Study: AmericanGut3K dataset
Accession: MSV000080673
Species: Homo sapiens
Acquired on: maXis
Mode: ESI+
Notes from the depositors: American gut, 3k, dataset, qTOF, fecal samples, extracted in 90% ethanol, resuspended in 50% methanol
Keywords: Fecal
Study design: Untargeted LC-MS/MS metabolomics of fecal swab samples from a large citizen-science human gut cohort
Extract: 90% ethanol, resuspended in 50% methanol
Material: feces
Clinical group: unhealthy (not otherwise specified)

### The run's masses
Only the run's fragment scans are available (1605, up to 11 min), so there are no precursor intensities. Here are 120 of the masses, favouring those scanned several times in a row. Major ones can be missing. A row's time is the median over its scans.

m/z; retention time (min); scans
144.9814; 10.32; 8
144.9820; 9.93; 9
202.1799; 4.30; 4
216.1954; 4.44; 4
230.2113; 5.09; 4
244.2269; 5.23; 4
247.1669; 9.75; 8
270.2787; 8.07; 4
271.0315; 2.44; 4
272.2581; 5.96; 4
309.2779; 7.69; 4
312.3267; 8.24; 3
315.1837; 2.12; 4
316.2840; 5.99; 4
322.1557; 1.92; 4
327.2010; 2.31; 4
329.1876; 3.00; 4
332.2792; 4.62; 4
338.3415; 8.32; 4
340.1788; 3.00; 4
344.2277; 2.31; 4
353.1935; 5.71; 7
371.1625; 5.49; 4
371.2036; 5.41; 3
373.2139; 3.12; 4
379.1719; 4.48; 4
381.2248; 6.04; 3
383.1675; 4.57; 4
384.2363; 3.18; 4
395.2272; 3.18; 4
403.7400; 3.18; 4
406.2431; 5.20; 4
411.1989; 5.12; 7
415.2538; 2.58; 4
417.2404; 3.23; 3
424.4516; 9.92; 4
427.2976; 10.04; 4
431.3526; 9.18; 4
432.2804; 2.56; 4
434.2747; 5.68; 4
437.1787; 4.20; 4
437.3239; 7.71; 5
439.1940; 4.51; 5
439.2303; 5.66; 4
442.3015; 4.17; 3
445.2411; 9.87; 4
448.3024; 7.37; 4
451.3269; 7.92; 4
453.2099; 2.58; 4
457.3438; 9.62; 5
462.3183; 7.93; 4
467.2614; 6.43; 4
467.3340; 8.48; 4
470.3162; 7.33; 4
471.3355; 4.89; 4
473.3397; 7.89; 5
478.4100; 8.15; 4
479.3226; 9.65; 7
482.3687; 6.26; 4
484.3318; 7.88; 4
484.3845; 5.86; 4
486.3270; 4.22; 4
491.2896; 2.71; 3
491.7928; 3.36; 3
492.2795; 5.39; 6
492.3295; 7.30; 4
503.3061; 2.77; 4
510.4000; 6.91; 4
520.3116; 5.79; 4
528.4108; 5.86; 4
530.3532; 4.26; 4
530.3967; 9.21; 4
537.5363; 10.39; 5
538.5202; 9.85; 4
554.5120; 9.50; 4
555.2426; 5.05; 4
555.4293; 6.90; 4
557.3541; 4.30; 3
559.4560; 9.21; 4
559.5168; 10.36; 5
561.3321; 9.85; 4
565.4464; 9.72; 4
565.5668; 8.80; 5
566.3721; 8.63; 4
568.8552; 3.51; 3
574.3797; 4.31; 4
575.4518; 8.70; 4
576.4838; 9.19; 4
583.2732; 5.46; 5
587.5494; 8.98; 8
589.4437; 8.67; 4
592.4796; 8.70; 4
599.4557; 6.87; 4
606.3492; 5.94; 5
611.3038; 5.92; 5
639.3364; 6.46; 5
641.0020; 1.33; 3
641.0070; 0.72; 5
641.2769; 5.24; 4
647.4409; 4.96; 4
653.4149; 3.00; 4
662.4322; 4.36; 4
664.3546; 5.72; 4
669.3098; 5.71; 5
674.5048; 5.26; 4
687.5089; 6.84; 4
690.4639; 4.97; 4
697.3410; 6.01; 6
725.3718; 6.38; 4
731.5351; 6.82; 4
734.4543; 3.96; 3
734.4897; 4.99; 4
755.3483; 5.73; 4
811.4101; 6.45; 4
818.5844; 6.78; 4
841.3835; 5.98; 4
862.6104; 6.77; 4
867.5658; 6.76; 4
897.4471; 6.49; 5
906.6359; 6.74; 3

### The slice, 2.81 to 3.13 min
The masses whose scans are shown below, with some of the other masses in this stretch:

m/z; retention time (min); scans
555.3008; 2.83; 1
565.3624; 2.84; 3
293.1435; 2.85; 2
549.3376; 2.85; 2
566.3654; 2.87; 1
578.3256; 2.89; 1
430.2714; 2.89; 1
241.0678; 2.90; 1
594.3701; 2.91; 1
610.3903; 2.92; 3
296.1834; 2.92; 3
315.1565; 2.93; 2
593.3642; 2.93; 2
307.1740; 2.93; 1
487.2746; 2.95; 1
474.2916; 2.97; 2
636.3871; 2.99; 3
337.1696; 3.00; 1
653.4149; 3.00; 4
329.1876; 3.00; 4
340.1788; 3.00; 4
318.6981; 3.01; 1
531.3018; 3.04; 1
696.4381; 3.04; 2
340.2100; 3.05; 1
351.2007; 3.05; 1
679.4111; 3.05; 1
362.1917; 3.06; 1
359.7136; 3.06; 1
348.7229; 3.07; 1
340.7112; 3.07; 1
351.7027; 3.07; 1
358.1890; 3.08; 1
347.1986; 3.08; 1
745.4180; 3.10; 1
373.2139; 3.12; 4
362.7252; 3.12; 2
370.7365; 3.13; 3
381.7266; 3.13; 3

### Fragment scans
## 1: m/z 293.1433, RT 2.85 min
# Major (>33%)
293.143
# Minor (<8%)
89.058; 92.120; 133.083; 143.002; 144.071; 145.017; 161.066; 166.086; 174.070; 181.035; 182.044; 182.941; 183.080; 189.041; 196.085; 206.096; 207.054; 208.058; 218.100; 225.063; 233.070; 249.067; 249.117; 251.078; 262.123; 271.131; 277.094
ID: Likely calcium adduct ion: CaC15H25O3+. Confidence 0.55.

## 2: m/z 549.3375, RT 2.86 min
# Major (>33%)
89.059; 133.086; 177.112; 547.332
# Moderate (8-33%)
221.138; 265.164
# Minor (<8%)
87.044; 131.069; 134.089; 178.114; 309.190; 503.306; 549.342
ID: Fragments with one fitting formula: 89.059 C4H9O2+, 87.044 C4H7O2+. Possible markers: 89.059 (polyethylene glycol unit).

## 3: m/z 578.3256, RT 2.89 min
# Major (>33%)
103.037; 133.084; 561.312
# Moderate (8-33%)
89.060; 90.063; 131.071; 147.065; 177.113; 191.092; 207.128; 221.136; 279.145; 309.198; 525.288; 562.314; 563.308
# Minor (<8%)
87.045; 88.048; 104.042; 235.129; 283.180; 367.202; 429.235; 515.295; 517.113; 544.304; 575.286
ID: Fragments with one fitting formula: 131.071 C6H11O3+, 89.060 C4H9O2+, 87.045 C4H7O2+. Possible markers: 89.060 (polyethylene glycol unit).

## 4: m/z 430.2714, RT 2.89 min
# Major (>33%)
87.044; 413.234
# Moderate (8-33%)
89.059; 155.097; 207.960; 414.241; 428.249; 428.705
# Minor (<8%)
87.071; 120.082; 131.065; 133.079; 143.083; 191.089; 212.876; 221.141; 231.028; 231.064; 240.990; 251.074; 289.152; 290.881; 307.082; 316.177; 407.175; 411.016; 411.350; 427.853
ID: Fragments with one fitting formula: 89.059 C4H9O2+, 87.044 C4H7O2+. Possible markers: 89.059 (polyethylene glycol unit). Formula candidates: C22H41NO5P+, score 0.09.

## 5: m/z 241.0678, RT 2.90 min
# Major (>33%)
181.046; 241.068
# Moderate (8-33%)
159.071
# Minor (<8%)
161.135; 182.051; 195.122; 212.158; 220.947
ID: Ion formula C9H14NaO6+; adduct and structure open. This scan alone may not settle the call.

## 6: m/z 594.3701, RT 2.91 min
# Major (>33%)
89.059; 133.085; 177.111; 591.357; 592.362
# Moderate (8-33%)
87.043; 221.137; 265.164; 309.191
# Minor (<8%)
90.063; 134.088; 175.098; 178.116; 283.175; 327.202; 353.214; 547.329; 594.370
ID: Likely formula C25H52O14 ([M+NH4]+, ion C25H56NO14+). Confidence 0.89. Class: Organooxygen compounds.
Structure candidates for C25H52O14 [M+NH4]+, most likely first:
- OCCOCCOCCOCCOCCOCCOCCOCCOCCOCCOCCOCCOCO (in silico) (0.08)
- OCCOCCOCCOCCOCCOCCOCCOCCOCCOCCOCCOCC(O)CO (in silico) (0.05)
- none of these (0.87)
Annotated peaks:
- 87.043 C4H7O2+
- 89.059 C4H9O2+
- 221.137 C10H21O5+
- 265.164 C12H25O6+
- 283.175 C12H27O7+
- 309.191 C14H29O7+
- 327.202 C14H31O8+
- 547.329 C24H51O13+
- 594.370 C25H56NO14+ precursor

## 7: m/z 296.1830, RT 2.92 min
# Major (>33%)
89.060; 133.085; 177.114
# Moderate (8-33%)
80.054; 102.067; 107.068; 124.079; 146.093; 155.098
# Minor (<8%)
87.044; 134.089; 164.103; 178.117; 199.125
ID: Fragments with one fitting formula: 89.060 C4H9O2+, 87.044 C4H7O2+. Possible markers: 89.060 (polyethylene glycol unit).

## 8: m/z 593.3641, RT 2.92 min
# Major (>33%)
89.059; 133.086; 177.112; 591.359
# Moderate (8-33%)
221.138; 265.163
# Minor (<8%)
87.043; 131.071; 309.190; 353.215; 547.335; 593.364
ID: Fragments with one fitting formula: 89.059 C4H9O2+, 87.043 C4H7O2+. Possible markers: 89.059 (polyethylene glycol unit).

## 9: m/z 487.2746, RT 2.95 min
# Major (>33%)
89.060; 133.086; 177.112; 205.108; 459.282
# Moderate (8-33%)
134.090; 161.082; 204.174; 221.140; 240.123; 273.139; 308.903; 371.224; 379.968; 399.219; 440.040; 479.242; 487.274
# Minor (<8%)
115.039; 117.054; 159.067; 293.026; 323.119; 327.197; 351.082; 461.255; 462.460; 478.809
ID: Ion formula C21H43O12+; adduct and structure open. This scan alone may not settle the call. Confidence 0.94.
Annotated peaks:
- 89.060 C4H9O2+
- 115.039 C5H7O3+
- 117.054 C5H9O3+
- 461.255 C19H41O12+
- 487.274 C21H43O12+ precursor

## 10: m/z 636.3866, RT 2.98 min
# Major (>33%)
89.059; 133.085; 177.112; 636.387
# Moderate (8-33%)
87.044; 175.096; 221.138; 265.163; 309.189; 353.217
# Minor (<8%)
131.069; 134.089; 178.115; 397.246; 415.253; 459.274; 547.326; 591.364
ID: Fragments with one fitting formula: 89.059 C4H9O2+, 87.044 C4H7O2+. Possible markers: 89.059 (polyethylene glycol unit). Formula candidates: C31H59NO10P+, score 0.17.

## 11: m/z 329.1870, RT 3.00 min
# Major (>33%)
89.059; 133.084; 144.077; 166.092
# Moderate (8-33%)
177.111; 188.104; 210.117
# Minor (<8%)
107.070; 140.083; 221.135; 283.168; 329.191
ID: Tentative composition C19H25N2O3+. This scan alone may not settle the call. Confidence 0.75.
Annotated peaks:
- 107.070 C4H11O3+

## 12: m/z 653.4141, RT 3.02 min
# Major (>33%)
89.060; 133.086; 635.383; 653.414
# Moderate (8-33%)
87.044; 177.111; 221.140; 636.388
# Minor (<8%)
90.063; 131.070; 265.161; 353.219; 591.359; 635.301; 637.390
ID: Fragments with one fitting formula: 89.060 C4H9O2+, 87.044 C4H7O2+. Possible markers: 89.060 (polyethylene glycol unit).

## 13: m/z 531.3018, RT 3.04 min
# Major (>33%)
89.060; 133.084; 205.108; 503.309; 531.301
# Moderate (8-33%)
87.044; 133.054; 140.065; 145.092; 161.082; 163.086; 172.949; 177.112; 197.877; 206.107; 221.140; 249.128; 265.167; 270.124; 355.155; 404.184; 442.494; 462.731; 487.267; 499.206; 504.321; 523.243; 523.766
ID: Tentative composition C23H47O13+. This scan alone may not settle the call.

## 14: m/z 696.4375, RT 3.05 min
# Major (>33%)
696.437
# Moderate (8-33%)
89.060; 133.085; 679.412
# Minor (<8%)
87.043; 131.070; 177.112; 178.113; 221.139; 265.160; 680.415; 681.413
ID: Likely HO-PEG15-OH, OCCOCCOCCOCCOCCOCCOCCOCCOCCOCCOCCOCCOCCOCCOCCO (C30H62O16, [M+NH4]+). Confidence 0.76. Class: Organooxygen compounds.
Structure candidates for C30H62O16 [M+NH4]+, most likely first:
- HO-PEG15-OH, OCCOCCOCCOCCOCCOCCOCCOCCOCCOCCOCCOCCOCCOCCOCCO (0.76)
- none of these (0.24)
Annotated peaks:
- 87.043 C4H7O2+
- 89.060 C4H9O2+
- 131.070 C6H11O3+
- 221.139 C10H21O5+
- 679.412 C30H63O16+
- 696.437 C30H66NO16+ precursor

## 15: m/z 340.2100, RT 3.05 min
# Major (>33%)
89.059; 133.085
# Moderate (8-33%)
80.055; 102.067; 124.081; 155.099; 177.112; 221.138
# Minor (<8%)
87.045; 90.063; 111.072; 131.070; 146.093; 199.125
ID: Fragments with one fitting formula: 89.059 C4H9O2+. Possible markers: 89.059 (polyethylene glycol unit). Formula candidates: C18H30NO5+, score 0.13.

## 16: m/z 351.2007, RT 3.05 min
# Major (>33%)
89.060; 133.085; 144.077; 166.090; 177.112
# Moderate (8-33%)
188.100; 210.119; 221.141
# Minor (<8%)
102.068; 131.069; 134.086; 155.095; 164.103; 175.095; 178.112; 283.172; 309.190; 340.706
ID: Likely formula C16H30O8 ([M+H]+, ion C16H31O8+). This scan alone may not settle the call. Confidence 0.71.
Annotated peaks:
- 89.060 C4H9O2+
- 131.069 C6H11O3+
- 175.095 C8H15O4+
- 309.190 C14H29O7+

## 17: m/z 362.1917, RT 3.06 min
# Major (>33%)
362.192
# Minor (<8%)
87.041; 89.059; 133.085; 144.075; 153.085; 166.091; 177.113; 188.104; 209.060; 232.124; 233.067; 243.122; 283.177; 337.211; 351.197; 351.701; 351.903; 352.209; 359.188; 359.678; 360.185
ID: Fragments with one fitting formula: 144.075 C5H10N3O2+, 89.059 C4H9O2+. Possible markers: 89.059 (polyethylene glycol unit).

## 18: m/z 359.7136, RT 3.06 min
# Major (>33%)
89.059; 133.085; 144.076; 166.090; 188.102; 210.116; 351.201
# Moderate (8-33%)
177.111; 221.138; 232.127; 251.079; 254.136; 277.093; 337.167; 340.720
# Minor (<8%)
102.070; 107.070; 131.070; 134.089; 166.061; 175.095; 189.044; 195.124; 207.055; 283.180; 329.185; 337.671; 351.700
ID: Fragments with one fitting formula: 144.076 C5H10N3O2+, 89.059 C4H9O2+. Possible markers: 89.059 (polyethylene glycol unit).

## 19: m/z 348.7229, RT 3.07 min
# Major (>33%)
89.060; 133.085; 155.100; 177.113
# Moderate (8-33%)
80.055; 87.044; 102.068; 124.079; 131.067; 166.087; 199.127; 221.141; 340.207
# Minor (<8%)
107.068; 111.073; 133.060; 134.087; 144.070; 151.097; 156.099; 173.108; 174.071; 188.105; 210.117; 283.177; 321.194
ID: Fragments with one fitting formula: 89.060 C4H9O2+, 87.044 C4H7O2+. Possible markers: 89.060 (polyethylene glycol unit).

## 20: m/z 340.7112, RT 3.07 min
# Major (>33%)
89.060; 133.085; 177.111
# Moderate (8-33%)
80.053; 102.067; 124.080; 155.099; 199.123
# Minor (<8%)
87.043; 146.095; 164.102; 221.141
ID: Fragments with one fitting formula: 89.060 C4H9O2+, 87.043 C4H7O2+. Possible markers: 89.060 (polyethylene glycol unit).

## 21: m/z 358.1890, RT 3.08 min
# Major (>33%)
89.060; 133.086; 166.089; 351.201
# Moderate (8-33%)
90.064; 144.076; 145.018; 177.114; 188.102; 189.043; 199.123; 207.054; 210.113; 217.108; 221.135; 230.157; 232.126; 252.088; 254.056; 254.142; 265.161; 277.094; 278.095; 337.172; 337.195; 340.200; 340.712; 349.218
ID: Fragments with one fitting formula: 89.060 C4H9O2+. Possible markers: 89.060 (polyethylene glycol unit).

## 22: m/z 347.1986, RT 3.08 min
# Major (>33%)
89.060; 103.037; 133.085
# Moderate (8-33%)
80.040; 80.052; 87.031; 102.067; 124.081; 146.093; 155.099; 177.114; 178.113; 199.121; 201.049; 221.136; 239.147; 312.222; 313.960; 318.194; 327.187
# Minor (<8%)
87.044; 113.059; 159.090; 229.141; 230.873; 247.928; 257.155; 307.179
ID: Fragments with one fitting formula: 89.060 C4H9O2+, 87.044 C4H7O2+. Possible markers: 89.060 (polyethylene glycol unit).

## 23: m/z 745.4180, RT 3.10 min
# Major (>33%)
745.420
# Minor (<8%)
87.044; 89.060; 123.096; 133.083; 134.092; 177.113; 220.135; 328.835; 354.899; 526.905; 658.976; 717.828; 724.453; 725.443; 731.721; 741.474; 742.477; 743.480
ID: Tentative composition C32H66NaO17+. This scan alone may not settle the call.

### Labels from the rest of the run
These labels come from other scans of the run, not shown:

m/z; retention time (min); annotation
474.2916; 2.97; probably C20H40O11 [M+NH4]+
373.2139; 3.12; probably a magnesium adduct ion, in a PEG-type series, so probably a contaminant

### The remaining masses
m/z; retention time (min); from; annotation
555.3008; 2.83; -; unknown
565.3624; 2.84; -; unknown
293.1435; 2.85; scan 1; probably a calcium adduct ion
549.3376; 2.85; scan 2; unknown
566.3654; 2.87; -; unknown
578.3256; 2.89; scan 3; unknown
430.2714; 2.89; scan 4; unknown
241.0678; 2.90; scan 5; probably C9H14NaO6+
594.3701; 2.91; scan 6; probably C25H52O14 [M+NH4]+
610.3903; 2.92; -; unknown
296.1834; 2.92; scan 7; unknown
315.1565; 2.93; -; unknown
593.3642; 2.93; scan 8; unknown
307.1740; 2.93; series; probably an ethoxylated polymer, one of a series with steps of C2H4O
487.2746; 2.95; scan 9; probably C21H43O12+
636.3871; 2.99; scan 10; unknown
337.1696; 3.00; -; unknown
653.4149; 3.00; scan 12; unknown
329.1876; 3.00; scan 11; tentatively C19H25N2O3+
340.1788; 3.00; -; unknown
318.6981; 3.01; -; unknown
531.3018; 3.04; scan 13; tentatively C23H47O13+
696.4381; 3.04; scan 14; likely HO-PEG15-OH, C30H62O16 [M+NH4]+, usually a lab contaminant
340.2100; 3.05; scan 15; unknown
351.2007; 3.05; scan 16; probably C16H30O8 [M+H]+, in a PEG-type series, so probably a contaminant
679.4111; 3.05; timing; probably [M+H]+ of the molecule that gives 696.4381 (likely HO-PEG15-OH), usually a lab contaminant
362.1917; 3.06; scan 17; unknown
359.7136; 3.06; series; probably an ethoxylated polymer, one of a series with steps of C2H4O
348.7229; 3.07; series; probably an ethoxylated polymer, one of a series with steps of C2H4O
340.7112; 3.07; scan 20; unknown
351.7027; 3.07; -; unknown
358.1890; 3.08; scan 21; unknown
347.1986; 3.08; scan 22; unknown
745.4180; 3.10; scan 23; tentatively C32H66NaO17+
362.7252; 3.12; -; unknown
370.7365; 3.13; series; probably an ethoxylated polymer, one of a series with steps of C2H4O
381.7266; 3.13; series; probably an ethoxylated polymer, one of a series with steps of C2H4O

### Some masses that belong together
- At 3.04 min, 2 masses probably come from one molecule, likely HO-PEG15-OH (C30H62O16), usually a lab contaminant: 696.4381 [M+NH4]+ and 679.4111 [M+H]+.